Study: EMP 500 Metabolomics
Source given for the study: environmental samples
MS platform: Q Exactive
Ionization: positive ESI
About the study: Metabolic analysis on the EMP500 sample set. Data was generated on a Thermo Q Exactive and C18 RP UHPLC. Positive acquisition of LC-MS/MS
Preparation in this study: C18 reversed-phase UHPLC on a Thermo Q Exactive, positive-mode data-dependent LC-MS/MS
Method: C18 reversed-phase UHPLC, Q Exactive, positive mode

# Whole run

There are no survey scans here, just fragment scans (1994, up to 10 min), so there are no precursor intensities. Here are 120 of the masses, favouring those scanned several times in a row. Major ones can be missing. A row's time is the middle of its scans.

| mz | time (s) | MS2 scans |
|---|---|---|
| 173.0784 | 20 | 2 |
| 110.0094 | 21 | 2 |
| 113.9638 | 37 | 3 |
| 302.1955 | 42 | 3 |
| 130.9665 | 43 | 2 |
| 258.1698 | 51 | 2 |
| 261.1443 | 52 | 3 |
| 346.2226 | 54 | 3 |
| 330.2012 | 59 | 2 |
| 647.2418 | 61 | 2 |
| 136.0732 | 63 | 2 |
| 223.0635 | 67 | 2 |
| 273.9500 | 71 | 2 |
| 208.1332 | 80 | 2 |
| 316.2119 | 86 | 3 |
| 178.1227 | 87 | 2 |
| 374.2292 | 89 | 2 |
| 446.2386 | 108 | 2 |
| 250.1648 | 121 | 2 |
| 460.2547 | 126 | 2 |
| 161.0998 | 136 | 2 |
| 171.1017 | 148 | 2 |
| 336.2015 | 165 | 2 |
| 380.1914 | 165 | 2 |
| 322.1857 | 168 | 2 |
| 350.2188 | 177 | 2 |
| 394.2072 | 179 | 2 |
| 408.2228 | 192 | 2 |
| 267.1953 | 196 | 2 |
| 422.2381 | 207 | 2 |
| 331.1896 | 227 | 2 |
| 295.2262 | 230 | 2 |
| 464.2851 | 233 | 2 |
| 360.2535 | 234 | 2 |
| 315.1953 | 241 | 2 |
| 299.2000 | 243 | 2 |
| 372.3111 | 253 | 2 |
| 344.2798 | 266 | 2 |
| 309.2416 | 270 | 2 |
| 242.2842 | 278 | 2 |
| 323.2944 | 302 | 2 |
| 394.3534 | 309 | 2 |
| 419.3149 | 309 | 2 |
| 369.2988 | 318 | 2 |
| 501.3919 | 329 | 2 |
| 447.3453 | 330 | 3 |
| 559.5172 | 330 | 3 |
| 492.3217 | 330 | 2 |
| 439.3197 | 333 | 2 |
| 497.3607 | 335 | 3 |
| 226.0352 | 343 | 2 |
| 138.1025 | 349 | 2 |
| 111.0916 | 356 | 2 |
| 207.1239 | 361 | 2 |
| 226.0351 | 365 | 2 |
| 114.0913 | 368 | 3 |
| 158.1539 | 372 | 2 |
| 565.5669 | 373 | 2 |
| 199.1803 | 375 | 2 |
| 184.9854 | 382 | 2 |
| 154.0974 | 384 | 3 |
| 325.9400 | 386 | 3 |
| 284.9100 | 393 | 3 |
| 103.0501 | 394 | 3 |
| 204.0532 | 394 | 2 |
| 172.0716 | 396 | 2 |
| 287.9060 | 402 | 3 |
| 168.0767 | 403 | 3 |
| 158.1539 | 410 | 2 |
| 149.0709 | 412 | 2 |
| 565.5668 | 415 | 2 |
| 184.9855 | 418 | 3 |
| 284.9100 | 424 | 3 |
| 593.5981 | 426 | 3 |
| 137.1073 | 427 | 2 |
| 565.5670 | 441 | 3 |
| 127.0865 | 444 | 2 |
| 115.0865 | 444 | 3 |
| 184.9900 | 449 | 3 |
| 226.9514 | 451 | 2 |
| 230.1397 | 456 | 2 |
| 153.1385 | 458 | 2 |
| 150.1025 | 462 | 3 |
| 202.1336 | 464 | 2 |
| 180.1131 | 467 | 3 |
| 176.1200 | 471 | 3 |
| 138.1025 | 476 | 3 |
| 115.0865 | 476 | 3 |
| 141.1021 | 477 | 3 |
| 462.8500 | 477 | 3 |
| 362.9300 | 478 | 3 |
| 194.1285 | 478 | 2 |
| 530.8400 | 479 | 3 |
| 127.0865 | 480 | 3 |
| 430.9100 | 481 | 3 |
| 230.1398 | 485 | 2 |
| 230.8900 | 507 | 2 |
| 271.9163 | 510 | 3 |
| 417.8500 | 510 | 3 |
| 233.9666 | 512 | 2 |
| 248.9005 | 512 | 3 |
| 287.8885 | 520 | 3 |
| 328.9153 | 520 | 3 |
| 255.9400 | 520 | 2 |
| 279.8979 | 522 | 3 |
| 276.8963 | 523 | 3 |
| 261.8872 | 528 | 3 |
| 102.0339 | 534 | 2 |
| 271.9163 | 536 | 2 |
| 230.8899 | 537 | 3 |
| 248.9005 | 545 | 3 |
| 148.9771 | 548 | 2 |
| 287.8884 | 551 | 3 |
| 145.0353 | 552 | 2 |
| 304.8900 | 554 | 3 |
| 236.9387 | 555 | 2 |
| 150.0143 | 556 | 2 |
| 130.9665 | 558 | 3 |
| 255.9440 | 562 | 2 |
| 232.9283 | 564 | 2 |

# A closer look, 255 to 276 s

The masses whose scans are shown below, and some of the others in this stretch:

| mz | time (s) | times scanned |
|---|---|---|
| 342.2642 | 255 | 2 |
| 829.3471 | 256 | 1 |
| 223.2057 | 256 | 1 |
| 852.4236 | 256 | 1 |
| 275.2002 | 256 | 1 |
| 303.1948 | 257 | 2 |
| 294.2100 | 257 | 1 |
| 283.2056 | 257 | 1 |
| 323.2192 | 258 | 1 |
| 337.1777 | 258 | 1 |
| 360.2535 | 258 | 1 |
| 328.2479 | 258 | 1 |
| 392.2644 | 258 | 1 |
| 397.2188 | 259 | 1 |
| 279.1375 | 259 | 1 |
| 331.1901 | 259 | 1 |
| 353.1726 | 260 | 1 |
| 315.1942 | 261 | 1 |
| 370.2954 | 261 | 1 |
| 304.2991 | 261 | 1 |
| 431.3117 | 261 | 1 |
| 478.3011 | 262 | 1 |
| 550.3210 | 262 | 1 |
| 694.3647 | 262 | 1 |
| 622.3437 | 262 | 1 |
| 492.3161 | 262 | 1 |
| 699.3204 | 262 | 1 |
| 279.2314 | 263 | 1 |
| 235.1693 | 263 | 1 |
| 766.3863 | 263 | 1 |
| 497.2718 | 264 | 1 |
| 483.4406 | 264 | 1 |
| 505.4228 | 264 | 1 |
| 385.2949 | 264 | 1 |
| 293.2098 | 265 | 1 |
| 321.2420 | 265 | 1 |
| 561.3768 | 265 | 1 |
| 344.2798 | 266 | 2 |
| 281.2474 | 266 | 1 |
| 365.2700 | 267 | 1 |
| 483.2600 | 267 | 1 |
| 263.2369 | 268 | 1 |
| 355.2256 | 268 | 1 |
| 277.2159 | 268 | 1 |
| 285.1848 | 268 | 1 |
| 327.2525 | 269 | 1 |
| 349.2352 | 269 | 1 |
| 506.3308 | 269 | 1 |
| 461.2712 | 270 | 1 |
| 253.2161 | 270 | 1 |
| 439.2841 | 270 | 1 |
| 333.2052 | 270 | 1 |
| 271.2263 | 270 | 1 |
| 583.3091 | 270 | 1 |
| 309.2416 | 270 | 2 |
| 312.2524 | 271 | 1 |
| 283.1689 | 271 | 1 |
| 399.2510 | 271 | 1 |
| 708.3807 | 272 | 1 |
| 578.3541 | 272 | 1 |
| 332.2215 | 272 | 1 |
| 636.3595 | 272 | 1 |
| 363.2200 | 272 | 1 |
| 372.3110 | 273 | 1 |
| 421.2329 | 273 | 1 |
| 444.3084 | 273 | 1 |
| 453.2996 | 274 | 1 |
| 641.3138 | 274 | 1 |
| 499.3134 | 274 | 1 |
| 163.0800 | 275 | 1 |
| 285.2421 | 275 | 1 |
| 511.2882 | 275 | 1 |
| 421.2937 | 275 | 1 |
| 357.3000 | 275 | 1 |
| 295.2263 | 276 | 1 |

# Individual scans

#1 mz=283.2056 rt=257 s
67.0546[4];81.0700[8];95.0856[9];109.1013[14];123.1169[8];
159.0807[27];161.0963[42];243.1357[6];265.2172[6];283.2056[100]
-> Composition C20H27O+; not identified further.
Peak formulas, by exact mass:
283.2056 C20H27O+ precursor
161.0963 C11H13O+
159.0807 C11H11O+
123.1169 C9H15+
109.1013 C8H13+
95.0856 C7H11+
81.0700 C6H9+
67.0546 C5H7+

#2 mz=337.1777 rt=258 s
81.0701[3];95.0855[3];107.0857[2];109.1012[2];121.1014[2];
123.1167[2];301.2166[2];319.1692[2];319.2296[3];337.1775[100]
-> Ion C20H26NaO3+, likely [M+Na]+ of C20H26O3; structure open.
Peak formulas, by exact mass:
337.1775 C20H26NaO3+ precursor
319.1692 C20H24NaO2+
123.1167 C9H15+
121.1014 C9H13+
109.1012 C8H13+
107.0857 C8H11+
95.0855 C7H11+
81.0701 C6H9+

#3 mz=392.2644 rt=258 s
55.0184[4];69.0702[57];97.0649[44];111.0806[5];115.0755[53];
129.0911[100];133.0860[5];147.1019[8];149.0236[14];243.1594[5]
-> Ion C19H38NO7+, likely [M+NH4]+ of C19H34O7; structure open. Likely class: Fatty Acyls.
Peak formulas, by exact mass:
243.1594 C13H23O4+
149.0236 C8H5O3+
147.1019 C7H15O3+
133.0860 C6H13O3+
129.0911 C7H13O2+
115.0755 C6H11O2+
111.0806 C7H11O+
97.0649 C6H9O+
69.0702 C5H9+
55.0184 C3H3O+

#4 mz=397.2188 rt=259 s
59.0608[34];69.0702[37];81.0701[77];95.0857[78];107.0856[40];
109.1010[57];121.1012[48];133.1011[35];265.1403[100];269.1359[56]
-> Comes out with scan 3, and together they fit one molecule, C19H34O7, as [M+NH4]+ there and [M+Na]+ here. From this scan alone: Fragments with one fitting formula: 133.1011 C10H13+, 121.1012 C9H13+, 109.1010 C8H13+, 107.0856 C8H11+, 95.0857 C7H11+, 81.0701 C6H9+, 69.0702 C5H9+, 59.0608 C2H7N2+. Ranked ion formulas (unconfirmed): C19H34NaO7+ 0.10; C17H29N6O5+ 0.08. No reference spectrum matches.

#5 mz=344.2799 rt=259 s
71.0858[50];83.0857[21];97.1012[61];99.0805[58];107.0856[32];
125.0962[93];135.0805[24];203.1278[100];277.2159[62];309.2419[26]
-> Ion C19H38NO4+, likely [M+NH4]+ of C19H34O4; structure open. Likely class: Fatty Acyls.
Peak formulas, by exact mass:
309.2419 C19H33O3+
277.2159 C18H29O2+
203.1278 C10H19O4+
135.0805 C9H11O+
125.0962 C8H13O+
107.0856 C8H11+
99.0805 C6H11O+
97.1012 C7H13+
83.0857 C6H11+
71.0858 C5H11+

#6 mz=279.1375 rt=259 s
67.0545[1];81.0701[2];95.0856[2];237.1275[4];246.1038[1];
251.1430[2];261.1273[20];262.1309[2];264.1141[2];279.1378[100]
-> Composition C19H19O2+; not identified further.
Peak formulas, by exact mass:
279.1378 C19H19O2+ precursor
264.1141 C18H16O2+•
261.1273 C19H17O+
251.1430 C18H19O+
237.1275 C17H17O+
95.0856 C7H11+
81.0701 C6H9+
67.0545 C5H7+

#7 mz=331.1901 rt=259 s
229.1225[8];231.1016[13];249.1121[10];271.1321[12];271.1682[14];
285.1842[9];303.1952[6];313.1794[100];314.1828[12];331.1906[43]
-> Ion C20H27O4+, likely [M+H]+ of C20H26O4; structure open.
Peak formulas, by exact mass:
331.1906 C20H27O4+ precursor
313.1794 C20H25O3+
303.1952 C19H27O3+
285.1842 C19H25O2+
271.1682 C18H23O2+
271.1321 C17H19O3+
249.1121 C14H17O4+
231.1016 C14H15O3+
229.1225 C15H17O2+

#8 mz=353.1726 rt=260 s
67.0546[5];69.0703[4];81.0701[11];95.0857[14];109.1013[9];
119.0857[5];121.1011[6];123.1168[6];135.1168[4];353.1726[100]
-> Elutes with scan 7, and together they fit one molecule, C20H26O4, as [M+H]+ there and [M+Na]+ here. That would make the ion C20H26NaO4+.
Peak formulas, by exact mass:
353.1726 C20H26NaO4+ precursor
135.1168 C10H15+
123.1168 C9H15+
121.1011 C9H13+
119.0857 C9H11+
109.1013 C8H13+
95.0857 C7H11+
81.0701 C6H9+
69.0703 C5H9+
67.0546 C5H7+

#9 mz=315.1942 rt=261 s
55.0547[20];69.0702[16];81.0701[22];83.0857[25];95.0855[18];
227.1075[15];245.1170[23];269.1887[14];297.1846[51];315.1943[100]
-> Appears at about the same time as scan 2, and together they fit one molecule, C20H26O3, as [M+Na]+ there and [M+H]+ here. So this ion is probably C20H27O3+.
Peak formulas, by exact mass:
315.1943 C20H27O3+ precursor
297.1846 C20H25O2+
269.1887 C19H25O+
245.1170 C15H17O3+
227.1075 C15H15O2+
95.0855 C7H11+
83.0857 C6H11+
81.0701 C6H9+
69.0702 C5H9+
55.0547 C4H7+

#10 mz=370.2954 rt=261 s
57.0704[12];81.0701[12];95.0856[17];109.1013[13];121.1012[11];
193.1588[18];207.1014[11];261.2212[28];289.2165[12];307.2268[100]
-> Ion C21H40NO4+, likely [M+NH4]+ of C21H36O4; structure open.
Peak formulas, by exact mass:
307.2268 C19H31O3+
289.2165 C19H29O2+
261.2212 C18H29O+
193.1588 C13H21O+
121.1012 C9H13+
109.1013 C8H13+
95.0856 C7H11+
81.0701 C6H9+
57.0704 C4H9+

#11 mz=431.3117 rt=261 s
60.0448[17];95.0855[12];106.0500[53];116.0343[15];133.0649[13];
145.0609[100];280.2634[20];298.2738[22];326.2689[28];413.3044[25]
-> Ion C22H43N2O6+, likely [M+H]+ of C22H42N2O6; structure open. Likely class: Carboxylic acids and derivatives.
Peak formulas, by exact mass:
326.2689 C19H36NO3+
298.2738 C18H36NO2+
280.2634 C18H34NO+
145.0609 C5H9N2O3+
133.0649 C9H9O+
116.0343 C4H6NO3+
106.0500 C3H8NO3+
95.0855 C7H11+
60.0448 C2H6NO+

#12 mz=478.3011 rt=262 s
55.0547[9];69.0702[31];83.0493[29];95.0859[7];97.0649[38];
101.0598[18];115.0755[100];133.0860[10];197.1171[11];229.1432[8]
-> Ion C23H44NO9+, likely [M+NH4]+ of C23H40O9; structure open. Likely class: Carboxylic acids and derivatives.
Peak formulas, by exact mass:
229.1432 C12H21O4+
197.1171 C11H17O3+
133.0860 C6H13O3+
115.0755 C6H11O2+
101.0598 C5H9O2+
97.0649 C6H9O+
95.0859 C7H11+
83.0493 C5H7O+
69.0702 C5H9+
55.0547 C4H7+

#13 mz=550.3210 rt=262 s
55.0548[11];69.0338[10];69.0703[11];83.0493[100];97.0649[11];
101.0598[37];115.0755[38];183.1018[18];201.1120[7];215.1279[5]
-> Ion C26H48NO11+, likely [M+NH4]+ of C26H44O11; structure open. Likely class: Carboxylic acids and derivatives.
Peak formulas, by exact mass:
215.1279 C11H19O4+
201.1120 C10H17O4+
183.1018 C10H15O3+
115.0755 C6H11O2+
101.0598 C5H9O2+
97.0649 C6H9O+
83.0493 C5H7O+
69.0703 C5H9+
69.0338 C4H5O+
55.0548 C4H7+

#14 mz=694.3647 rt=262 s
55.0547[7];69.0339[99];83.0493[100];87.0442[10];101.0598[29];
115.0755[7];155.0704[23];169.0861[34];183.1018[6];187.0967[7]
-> Ion C32H56NO15+, likely [M+NH4]+ of C32H52O15; structure open.
Peak formulas, by exact mass:
187.0967 C9H15O4+
183.1018 C10H15O3+
169.0861 C9H13O3+
155.0704 C8H11O3+
115.0755 C6H11O2+
101.0598 C5H9O2+
87.0442 C4H7O2+
83.0493 C5H7O+
69.0339 C4H5O+
55.0547 C4H7+

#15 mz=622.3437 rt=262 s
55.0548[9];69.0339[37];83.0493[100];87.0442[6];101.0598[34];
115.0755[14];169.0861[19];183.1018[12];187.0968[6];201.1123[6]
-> Ion C29H52NO13+, likely [M+NH4]+ of C29H48O13; structure open.
Peak formulas, by exact mass:
201.1123 C10H17O4+
187.0968 C9H15O4+
183.1018 C10H15O3+
169.0861 C9H13O3+
115.0755 C6H11O2+
101.0598 C5H9O2+
87.0442 C4H7O2+
83.0493 C5H7O+
69.0339 C4H5O+
55.0548 C4H7+

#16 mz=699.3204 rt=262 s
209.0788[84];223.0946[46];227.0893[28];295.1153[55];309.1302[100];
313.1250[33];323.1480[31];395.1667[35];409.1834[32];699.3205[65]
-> Appears at about the same time as scan 14, and together they fit one molecule, C32H52O15, as [M+NH4]+ there and [M+Na]+ here. The ion is then C32H52NaO15+.
Peak formulas, by exact mass:
699.3205 C32H52NaO15+ precursor
409.1834 C19H30NaO8+
395.1667 C18H28NaO8+
313.1250 C13H22NaO7+
309.1302 C14H22NaO6+
295.1153 C13H20NaO6+
227.0893 C9H16NaO5+
223.0946 C10H16NaO4+
209.0788 C9H14NaO4+

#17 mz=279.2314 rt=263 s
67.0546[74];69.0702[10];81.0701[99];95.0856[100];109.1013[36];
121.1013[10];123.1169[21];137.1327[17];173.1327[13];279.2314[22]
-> Composition C18H31O2+; not identified further. Likely class: Fatty Acyls.
Peak formulas, by exact mass:
279.2314 C18H31O2+ precursor
137.1327 C10H17+
123.1169 C9H15+
121.1013 C9H13+
109.1013 C8H13+
95.0856 C7H11+
81.0701 C6H9+
69.0702 C5H9+
67.0546 C5H7+

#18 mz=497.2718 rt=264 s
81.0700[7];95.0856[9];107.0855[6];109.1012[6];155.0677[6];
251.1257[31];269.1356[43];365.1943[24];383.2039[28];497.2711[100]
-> Ion C24H42NaO9+, likely [M+Na]+ of C24H42O9; structure open.
Peak formulas, by exact mass:
497.2711 C24H42NaO9+ precursor
383.2039 C18H32NaO7+
365.1943 C18H30NaO6+
269.1356 C12H22NaO5+
251.1257 C12H20NaO4+
155.0677 C6H12NaO3+
109.1012 C8H13+
107.0855 C8H11+
95.0856 C7H11+
81.0700 C6H9+

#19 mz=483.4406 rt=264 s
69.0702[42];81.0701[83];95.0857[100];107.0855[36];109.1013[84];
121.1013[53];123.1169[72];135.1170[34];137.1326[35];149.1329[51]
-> Best ion formula, uncertain: C30H59O4+.
Peak formulas, by exact mass:
149.1329 C11H17+
137.1326 C10H17+
135.1170 C10H15+
123.1169 C9H15+
121.1013 C9H13+
109.1013 C8H13+
107.0855 C8H11+
95.0857 C7H11+
81.0701 C6H9+
69.0702 C5H9+

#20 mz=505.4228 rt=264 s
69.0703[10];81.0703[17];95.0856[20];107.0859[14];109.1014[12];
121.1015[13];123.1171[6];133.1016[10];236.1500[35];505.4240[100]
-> Fragments with one fitting formula: 133.1016 C10H13+, 123.1171 C9H15+, 121.1015 C9H13+, 109.1014 C8H13+, 107.0859 C8H11+, 95.0856 C7H11+, 81.0703 C6H9+, 69.0703 C5H9+. No formula scored well. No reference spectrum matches.

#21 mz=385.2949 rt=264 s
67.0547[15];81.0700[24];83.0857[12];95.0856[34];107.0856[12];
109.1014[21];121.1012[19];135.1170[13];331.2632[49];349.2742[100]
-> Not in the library, but it fragments like Prostaglandin D1 Alcohol (CCCCCC(O)C=CC1C(=O)CC(O)C1CCCCCCCO) offset by +44.0262 = +C2H4O. So [M+H]+ of C22H40O5. Treat the relationship as a lead only.
Peak formulas, by exact mass:
349.2742 C22H37O3+
331.2632 C22H35O2+
135.1170 C10H15+
121.1012 C9H13+
109.1014 C8H13+
107.0856 C8H11+
95.0856 C7H11+
81.0700 C6H9+
67.0547 C5H7+

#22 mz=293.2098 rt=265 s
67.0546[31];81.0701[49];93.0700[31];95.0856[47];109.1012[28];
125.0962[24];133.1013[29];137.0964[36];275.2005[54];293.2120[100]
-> Best ion formula, uncertain: C18H29O3+.
Peak formulas, by exact mass:
293.2120 C18H29O3+ precursor
275.2005 C18H27O2+
137.0964 C9H13O+
133.1013 C10H13+
125.0962 C8H13O+
109.1012 C8H13+
95.0856 C7H11+
93.0700 C7H9+
81.0701 C6H9+
67.0546 C5H7+

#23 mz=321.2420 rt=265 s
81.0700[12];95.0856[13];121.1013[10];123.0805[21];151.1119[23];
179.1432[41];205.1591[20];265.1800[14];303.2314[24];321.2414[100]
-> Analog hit: FA 18:4 | [M+H]+ | delta +44.0262 | +C2H4O. Likely C20H32O3, observed as [M+H]+. The scaffold is a hypothesis.
Peak formulas, by exact mass:
321.2414 C20H33O3+ precursor
303.2314 C20H31O2+
265.1800 C16H25O3+
205.1591 C14H21O+
179.1432 C12H19O+
151.1119 C10H15O+
123.0805 C8H11O+
121.1013 C9H13+
95.0856 C7H11+
81.0700 C6H9+

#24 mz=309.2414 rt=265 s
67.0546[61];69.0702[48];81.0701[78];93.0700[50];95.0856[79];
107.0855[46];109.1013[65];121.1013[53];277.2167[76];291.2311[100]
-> Comes out with scan 5, and together they fit one molecule, C19H34O4, as [M+NH4]+ there and [M+H-H2O]+ here. That would make the ion C19H33O3+.
Peak formulas, by exact mass:
291.2311 C19H31O2+
277.2167 C18H29O2+
121.1013 C9H13+
109.1013 C8H13+
107.0855 C8H11+
95.0856 C7H11+
93.0700 C7H9+
81.0701 C6H9+
69.0702 C5H9+
67.0546 C5H7+

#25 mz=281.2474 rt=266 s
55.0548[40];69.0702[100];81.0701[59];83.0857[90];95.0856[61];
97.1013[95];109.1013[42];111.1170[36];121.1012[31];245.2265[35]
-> Composition C18H33O2+; not identified further.
Peak formulas, by exact mass:
245.2265 C18H29+
121.1012 C9H13+
111.1170 C8H15+
109.1013 C8H13+
97.1013 C7H13+
95.0856 C7H11+
83.0857 C6H11+
81.0701 C6H9+
69.0702 C5H9+
55.0548 C4H7+

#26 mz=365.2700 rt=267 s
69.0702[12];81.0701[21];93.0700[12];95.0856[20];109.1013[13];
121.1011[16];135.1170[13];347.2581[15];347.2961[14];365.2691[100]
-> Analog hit: FA 18:3;O | [M+H-H2O]+ | delta +88.0524 | +C4H8O2. That gives C22H37O4+. The formula is firmer than the structure.
Peak formulas, by exact mass:
365.2691 C22H37O4+ precursor
347.2581 C22H35O3+
135.1170 C10H15+
121.1011 C9H13+
109.1013 C8H13+
95.0856 C7H11+
93.0700 C7H9+
81.0701 C6H9+
69.0702 C5H9+

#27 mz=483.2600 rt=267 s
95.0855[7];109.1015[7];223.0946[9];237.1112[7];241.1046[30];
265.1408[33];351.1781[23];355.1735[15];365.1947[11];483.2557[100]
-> Fragments with one fitting formula: 109.1015 C8H13+, 95.0855 C7H11+. No formula scored well. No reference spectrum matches.

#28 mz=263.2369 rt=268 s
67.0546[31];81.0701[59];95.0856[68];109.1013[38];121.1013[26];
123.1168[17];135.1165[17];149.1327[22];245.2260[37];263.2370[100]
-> Composition C18H31O+; not identified further. Likely class: Fatty Acyls.
Peak formulas, by exact mass:
263.2370 C18H31O+ precursor
245.2260 C18H29+
149.1327 C11H17+
135.1165 C10H15+
123.1168 C9H15+
121.1013 C9H13+
109.1013 C8H13+
95.0856 C7H11+
81.0701 C6H9+
67.0546 C5H7+

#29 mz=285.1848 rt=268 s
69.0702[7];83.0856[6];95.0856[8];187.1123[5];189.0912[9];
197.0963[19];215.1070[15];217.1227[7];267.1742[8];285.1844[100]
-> Composition C19H25O2+; not identified further.
Peak formulas, by exact mass:
285.1844 C19H25O2+ precursor
267.1742 C19H23O+
217.1227 C14H17O2+
215.1070 C14H15O2+
197.0963 C14H13O+
189.0912 C12H13O2+
187.1123 C13H15O+
95.0856 C7H11+
83.0856 C6H11+
69.0702 C5H9+

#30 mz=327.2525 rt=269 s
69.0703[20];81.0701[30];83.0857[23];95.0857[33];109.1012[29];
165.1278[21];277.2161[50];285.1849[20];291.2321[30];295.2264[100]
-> Appears at about the same time as scan 5, and the two masses fit one molecule, C19H34O4, as [M+NH4]+ there and [M+H]+ here. The ion is then C19H35O4+.
Ranked candidates for C19H34O4 [M+H]+:
0.22 methyl 9,12-dioxooctadecanoate, CCCCCCC(=O)CCC(=O)CCCCCCCC(=O)OC
0.03 methyl 8,11-dioxooctadecanoate, CCCCCCCC(=O)CCC(=O)CCCCCCC(=O)OC
0.75 other
Peak formulas, by exact mass:
295.2264 C18H31O3+
291.2321 C19H31O2+
277.2161 C18H29O2+
165.1278 C11H17O+
109.1012 C8H13+
95.0857 C7H11+
83.0857 C6H11+
81.0701 C6H9+
69.0703 C5H9+

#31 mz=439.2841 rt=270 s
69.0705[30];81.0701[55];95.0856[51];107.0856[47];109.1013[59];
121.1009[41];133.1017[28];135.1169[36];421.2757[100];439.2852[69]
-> Composition C28H39O4+; not identified further.
Peak formulas, by exact mass:
439.2852 C28H39O4+ precursor
421.2757 C28H37O3+
135.1169 C10H15+
133.1017 C10H13+
121.1009 C9H13+
109.1013 C8H13+
107.0856 C8H11+
95.0856 C7H11+
81.0701 C6H9+
69.0705 C5H9+

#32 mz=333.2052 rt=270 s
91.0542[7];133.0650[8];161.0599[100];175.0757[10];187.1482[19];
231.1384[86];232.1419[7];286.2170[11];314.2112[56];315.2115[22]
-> Ion C20H29O4+, likely [M+H]+ of C20H28O4; structure open. A better scan would help confirm this.
Peak formulas, by exact mass:
231.1384 C15H19O2+
187.1482 C14H19+
175.0757 C11H11O2+
161.0599 C10H9O2+
133.0650 C9H9O+
91.0542 C7H7+

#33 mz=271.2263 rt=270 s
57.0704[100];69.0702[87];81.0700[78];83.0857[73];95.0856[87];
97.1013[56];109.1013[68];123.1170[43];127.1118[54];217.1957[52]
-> Composition C16H31O3+; not identified further.
Peak formulas, by exact mass:
217.1957 C16H25+
127.1118 C8H15O+
123.1170 C9H15+
109.1013 C8H13+
97.1013 C7H13+
95.0856 C7H11+
83.0857 C6H11+
81.0700 C6H9+
69.0702 C5H9+
57.0704 C4H9+

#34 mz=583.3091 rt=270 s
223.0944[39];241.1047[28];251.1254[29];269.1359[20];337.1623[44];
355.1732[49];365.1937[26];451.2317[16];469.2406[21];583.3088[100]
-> Ion C28H48NaO11+, likely [M+Na]+ of C28H48O11; structure open. Likely class: Carboxylic acids and derivatives. Another ion of the same compound would help confirm this.
Peak formulas, by exact mass:
583.3088 C28H48NaO11+ precursor
469.2406 C22H38NaO9+
451.2317 C22H36NaO8+
365.1937 C18H30NaO6+
355.1732 C16H28NaO7+
337.1623 C16H26NaO6+
269.1359 C12H22NaO5+
251.1254 C12H20NaO4+
241.1047 C10H18NaO5+
223.0944 C10H16NaO4+

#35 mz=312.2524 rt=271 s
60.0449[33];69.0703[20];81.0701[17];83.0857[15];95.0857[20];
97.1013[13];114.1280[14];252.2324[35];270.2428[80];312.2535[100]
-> Composition C18H34NO3+; not identified further.
Peak formulas, by exact mass:
312.2535 C18H34NO3+ precursor
270.2428 C16H32NO2+
252.2324 C16H30NO+
114.1280 C7H16N+
97.1013 C7H13+
95.0857 C7H11+
83.0857 C6H11+
81.0701 C6H9+
69.0703 C5H9+
60.0449 C2H6NO+

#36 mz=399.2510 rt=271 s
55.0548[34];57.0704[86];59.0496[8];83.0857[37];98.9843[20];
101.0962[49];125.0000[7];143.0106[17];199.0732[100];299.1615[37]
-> [M+H]+ of C18H39O7P: Tri(butoxyethyl)phosphate, CCCCOCCOP(=O)(OCCOCCCC)OCCOCCCC. Likely class: Organic phosphoric acids and derivatives.
Ranked candidates for C18H39O7P [M+H]+:
0.97 Tri(butoxyethyl)phosphate, CCCCOCCOP(=O)(OCCOCCCC)OCCOCCCC
0.03 other
Peak formulas, by exact mass:
299.1615 C12H28O6P+ (*OP(=O)(OCCOCCCC)OCCOCCCC)
199.0732 C6H16O5P+
143.0106 C2H8O5P+
125.0000 C2H6O4P+
101.0962 C6H13O+ (*CCOCCCC)
98.9843 H4O4P+
83.0857 C6H11+
59.0496 C3H7O+
57.0704 C4H9+ (*CCCC)
55.0548 C4H7+

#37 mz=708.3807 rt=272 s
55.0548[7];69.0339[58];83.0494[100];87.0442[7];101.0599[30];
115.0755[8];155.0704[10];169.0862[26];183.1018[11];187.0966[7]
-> Ion C33H58NO15+, likely [M+NH4]+ of C33H54O15; structure open. Likely class: Carboxylic acids and derivatives.
Peak formulas, by exact mass:
187.0966 C9H15O4+
183.1018 C10H15O3+
169.0862 C9H13O3+
155.0704 C8H11O3+
115.0755 C6H11O2+
101.0599 C5H9O2+
87.0442 C4H7O2+
83.0494 C5H7O+
69.0339 C4H5O+
55.0548 C4H7+

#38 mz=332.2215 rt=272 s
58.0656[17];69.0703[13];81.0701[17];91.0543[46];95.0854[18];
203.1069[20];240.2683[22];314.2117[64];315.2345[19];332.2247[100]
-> Composition C20H30NO3+; not identified further.
Peak formulas, by exact mass:
332.2247 C20H30NO3+ precursor
314.2117 C20H28NO2+
203.1069 C13H15O2+
95.0854 C7H11+
91.0543 C7H7+
81.0701 C6H9+
69.0703 C5H9+

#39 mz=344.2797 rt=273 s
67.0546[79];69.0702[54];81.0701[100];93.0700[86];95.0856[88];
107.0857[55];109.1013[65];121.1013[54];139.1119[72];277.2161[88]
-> Ion C19H38NO4+, likely [M+NH4]+ of C19H34O4; structure open.
Peak formulas, by exact mass:
277.2161 C18H29O2+
139.1119 C9H15O+
121.1013 C9H13+
109.1013 C8H13+
107.0857 C8H11+
95.0856 C7H11+
93.0700 C7H9+
81.0701 C6H9+
69.0702 C5H9+
67.0546 C5H7+

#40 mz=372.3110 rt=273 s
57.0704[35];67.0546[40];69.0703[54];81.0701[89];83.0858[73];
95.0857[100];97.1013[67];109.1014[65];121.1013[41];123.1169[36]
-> Ion C21H42NO4+, likely [M+NH4]+ of C21H38O4; structure open. Likely class: Fatty Acyls.
Peak formulas, by exact mass:
123.1169 C9H15+
121.1013 C9H13+
109.1014 C8H13+
97.1013 C7H13+
95.0857 C7H11+
83.0858 C6H11+
81.0701 C6H9+
69.0703 C5H9+
67.0546 C5H7+
57.0704 C4H9+

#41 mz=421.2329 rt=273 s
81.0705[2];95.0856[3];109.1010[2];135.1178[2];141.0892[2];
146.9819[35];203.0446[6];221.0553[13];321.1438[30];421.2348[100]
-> Appears at about the same time as scan 36, and the two masses fit one molecule, C18H39O7P, as [M+H]+ there and [M+Na]+ here. So this ion is probably C18H39NaO7P+.
Ranked candidates for C18H39O7P [M+Na]+:
0.17 Tri(butoxyethyl)phosphate, CCCCOCCOP(=O)(OCCOCCCC)OCCOCCCC
0.83 other
Peak formulas, by exact mass:
421.2348 C18H39NaO7P+ precursor
321.1438 C12H27NaO6P+
221.0553 C6H15NaO5P+
203.0446 C6H13NaO4P+
146.9819 C2H5NaO4P+
141.0892 C6H14NaO2+
135.1178 C10H15+
109.1010 C8H13+
95.0856 C7H11+
81.0705 C6H9+

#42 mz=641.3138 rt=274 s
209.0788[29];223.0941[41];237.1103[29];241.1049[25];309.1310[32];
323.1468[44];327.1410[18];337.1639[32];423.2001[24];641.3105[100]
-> Ion C30H50NaO13+, likely [M+Na]+ of C30H50O13; structure open. Likely class: Carboxylic acids and derivatives.
Peak formulas, by exact mass:
641.3105 C30H50NaO13+ precursor
327.1410 C14H24NaO7+
323.1468 C15H24NaO6+
309.1310 C14H22NaO6+
241.1049 C10H18NaO5+
237.1103 C11H18NaO4+
223.0941 C10H16NaO4+
209.0788 C9H14NaO4+

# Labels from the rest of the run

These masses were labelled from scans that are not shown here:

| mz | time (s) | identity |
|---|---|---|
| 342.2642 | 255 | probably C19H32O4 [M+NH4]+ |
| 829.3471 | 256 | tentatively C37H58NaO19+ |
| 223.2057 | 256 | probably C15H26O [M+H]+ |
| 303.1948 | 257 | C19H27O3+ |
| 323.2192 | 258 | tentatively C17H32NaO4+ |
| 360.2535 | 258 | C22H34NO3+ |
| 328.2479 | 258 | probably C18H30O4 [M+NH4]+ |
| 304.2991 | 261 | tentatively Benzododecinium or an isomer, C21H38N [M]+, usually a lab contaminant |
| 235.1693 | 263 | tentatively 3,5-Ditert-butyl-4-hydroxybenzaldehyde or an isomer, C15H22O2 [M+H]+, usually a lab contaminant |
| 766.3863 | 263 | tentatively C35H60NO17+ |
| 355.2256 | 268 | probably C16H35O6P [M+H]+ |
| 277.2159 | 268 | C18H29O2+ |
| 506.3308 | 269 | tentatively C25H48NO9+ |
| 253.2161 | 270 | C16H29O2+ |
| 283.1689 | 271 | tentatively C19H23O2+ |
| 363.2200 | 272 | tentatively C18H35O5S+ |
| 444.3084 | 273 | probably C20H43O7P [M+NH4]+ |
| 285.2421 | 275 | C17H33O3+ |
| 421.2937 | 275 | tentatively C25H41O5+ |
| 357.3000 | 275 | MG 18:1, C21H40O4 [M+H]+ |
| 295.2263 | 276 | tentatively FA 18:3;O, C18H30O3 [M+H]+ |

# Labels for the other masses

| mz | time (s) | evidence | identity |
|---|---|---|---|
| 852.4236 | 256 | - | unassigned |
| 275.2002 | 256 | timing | probably [M+H-2H2O]+ of the molecule that gives 328.2479 (C18H30O4) |
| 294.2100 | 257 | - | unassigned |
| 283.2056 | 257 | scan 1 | C20H27O+ |
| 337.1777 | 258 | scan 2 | probably C20H26O3 [M+Na]+ |
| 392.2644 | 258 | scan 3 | probably C19H34O7 [M+NH4]+ |
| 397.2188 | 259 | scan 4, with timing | probably [M+Na]+ of the molecule that gives 392.2644 (C19H34O7) |
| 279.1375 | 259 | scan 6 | C19H19O2+ |
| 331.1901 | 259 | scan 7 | probably C20H26O4 [M+H]+ |
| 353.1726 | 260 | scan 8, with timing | probably [M+Na]+ of the molecule that gives 331.1901 (C20H26O4) |
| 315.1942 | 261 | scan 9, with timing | probably [M+H]+ of the molecule that gives 337.1777 (C20H26O3) |
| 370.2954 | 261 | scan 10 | probably C21H36O4 [M+NH4]+ |
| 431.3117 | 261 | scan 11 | probably C22H42N2O6 [M+H]+ |
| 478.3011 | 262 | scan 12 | probably C23H40O9 [M+NH4]+ |
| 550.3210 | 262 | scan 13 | probably C26H44O11 [M+NH4]+ |
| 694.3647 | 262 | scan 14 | probably C32H52O15 [M+NH4]+ |
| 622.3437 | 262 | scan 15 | probably C29H48O13 [M+NH4]+ |
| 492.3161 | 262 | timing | probably [M+NH4]+ of the molecule that gives 497.2718 (C24H42O9) |
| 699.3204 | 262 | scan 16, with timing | probably [M+Na]+ of the molecule that gives 694.3647 (C32H52O15) |
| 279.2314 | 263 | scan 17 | C18H31O2+ |
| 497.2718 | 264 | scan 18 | probably C24H42O9 [M+Na]+ |
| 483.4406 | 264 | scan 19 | tentatively C30H59O4+ |
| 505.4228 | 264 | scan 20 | unassigned |
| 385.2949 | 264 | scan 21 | probably C22H40O5 [M+H]+ |
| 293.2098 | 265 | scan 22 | tentatively C18H29O3+ |
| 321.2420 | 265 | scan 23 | probably C20H32O3 [M+H]+ |
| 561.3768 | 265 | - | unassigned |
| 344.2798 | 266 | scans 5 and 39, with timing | probably [M+NH4]+ of the molecule that gives 327.2525 (C19H34O4) |
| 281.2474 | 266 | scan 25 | C18H33O2+ |
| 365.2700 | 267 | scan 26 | C22H37O4+ |
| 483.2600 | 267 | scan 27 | unassigned |
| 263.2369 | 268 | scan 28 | C18H31O+ |
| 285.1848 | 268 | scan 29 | C19H25O2+ |
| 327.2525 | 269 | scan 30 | probably C19H34O4 [M+H]+ |
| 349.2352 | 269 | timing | probably [M+Na]+ of the molecule that gives 327.2525 (C19H34O4) |
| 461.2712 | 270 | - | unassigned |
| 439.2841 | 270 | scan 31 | C28H39O4+ |
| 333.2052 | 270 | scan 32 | probably C20H28O4 [M+H]+ |
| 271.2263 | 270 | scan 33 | C16H31O3+ |
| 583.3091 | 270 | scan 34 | probably C28H48O11 [M+Na]+ |
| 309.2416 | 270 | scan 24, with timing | probably [M+H-H2O]+ of the molecule that gives 327.2525 (C19H34O4) |
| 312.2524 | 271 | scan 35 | C18H34NO3+ |
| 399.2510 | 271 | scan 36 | Tri(butoxyethyl)phosphate, C18H39O7P [M+H]+, usually a lab contaminant |
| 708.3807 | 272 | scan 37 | probably C33H54O15 [M+NH4]+ |
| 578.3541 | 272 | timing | probably [M+NH4]+ of the molecule that gives 583.3091 (C28H48O11) |
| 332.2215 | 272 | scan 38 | C20H30NO3+ |
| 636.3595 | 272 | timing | probably [M+NH4]+ of the molecule that gives 641.3138 (C30H50O13) |
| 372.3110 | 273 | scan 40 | probably C21H38O4 [M+NH4]+ |
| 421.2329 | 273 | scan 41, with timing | probably [M+Na]+ of the molecule that gives 399.2510 (Tri(butoxyethyl)phosphate), usually a lab contaminant |
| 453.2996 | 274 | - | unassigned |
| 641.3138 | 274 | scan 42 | probably C30H50O13 [M+Na]+ |
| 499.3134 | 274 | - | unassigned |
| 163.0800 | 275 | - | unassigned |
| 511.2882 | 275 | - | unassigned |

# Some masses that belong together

- At 258 s, 2 masses probably come from one molecule, C20H26O3: 337.1777 [M+Na]+ and 315.1942 [M+H]+.
- At 258 s, 2 masses probably come from one molecule, C18H30O4: 328.2479 [M+NH4]+ and 275.2002 [M+H-2H2O]+.
- At 258 s, 2 masses probably come from one molecule, C19H34O7: 392.2644 [M+NH4]+ and 397.2188 [M+Na]+.
- At 259 s, 2 masses probably come from one molecule, C20H26O4: 331.1901 [M+H]+ and 353.1726 [M+Na]+.
- At 262 s, 2 masses probably come from one molecule, C32H52O15: 694.3647 [M+NH4]+ and 699.3204 [M+Na]+.
- At 264 s, 2 masses probably come from one molecule, C24H42O9: 497.2718 [M+Na]+ and 492.3161 [M+NH4]+.
- At 269 s, 4 masses probably come from one molecule, C19H34O4: 327.2525 [M+H]+, 349.2352 [M+Na]+, 344.2798 [M+NH4]+ and 309.2416 [M+H-H2O]+.
- At 270 s, 2 masses probably come from one molecule, C28H48O11: 583.3091 [M+Na]+ and 578.3541 [M+NH4]+.
- At 271 s, 2 masses probably come from one molecule, Tri(butoxyethyl)phosphate (C18H39O7P), usually a lab contaminant: 399.2510 [M+H]+ and 421.2329 [M+Na]+.
- At 274 s, 2 masses probably come from one molecule, C30H50O13: 641.3138 [M+Na]+ and 636.3595 [M+NH4]+.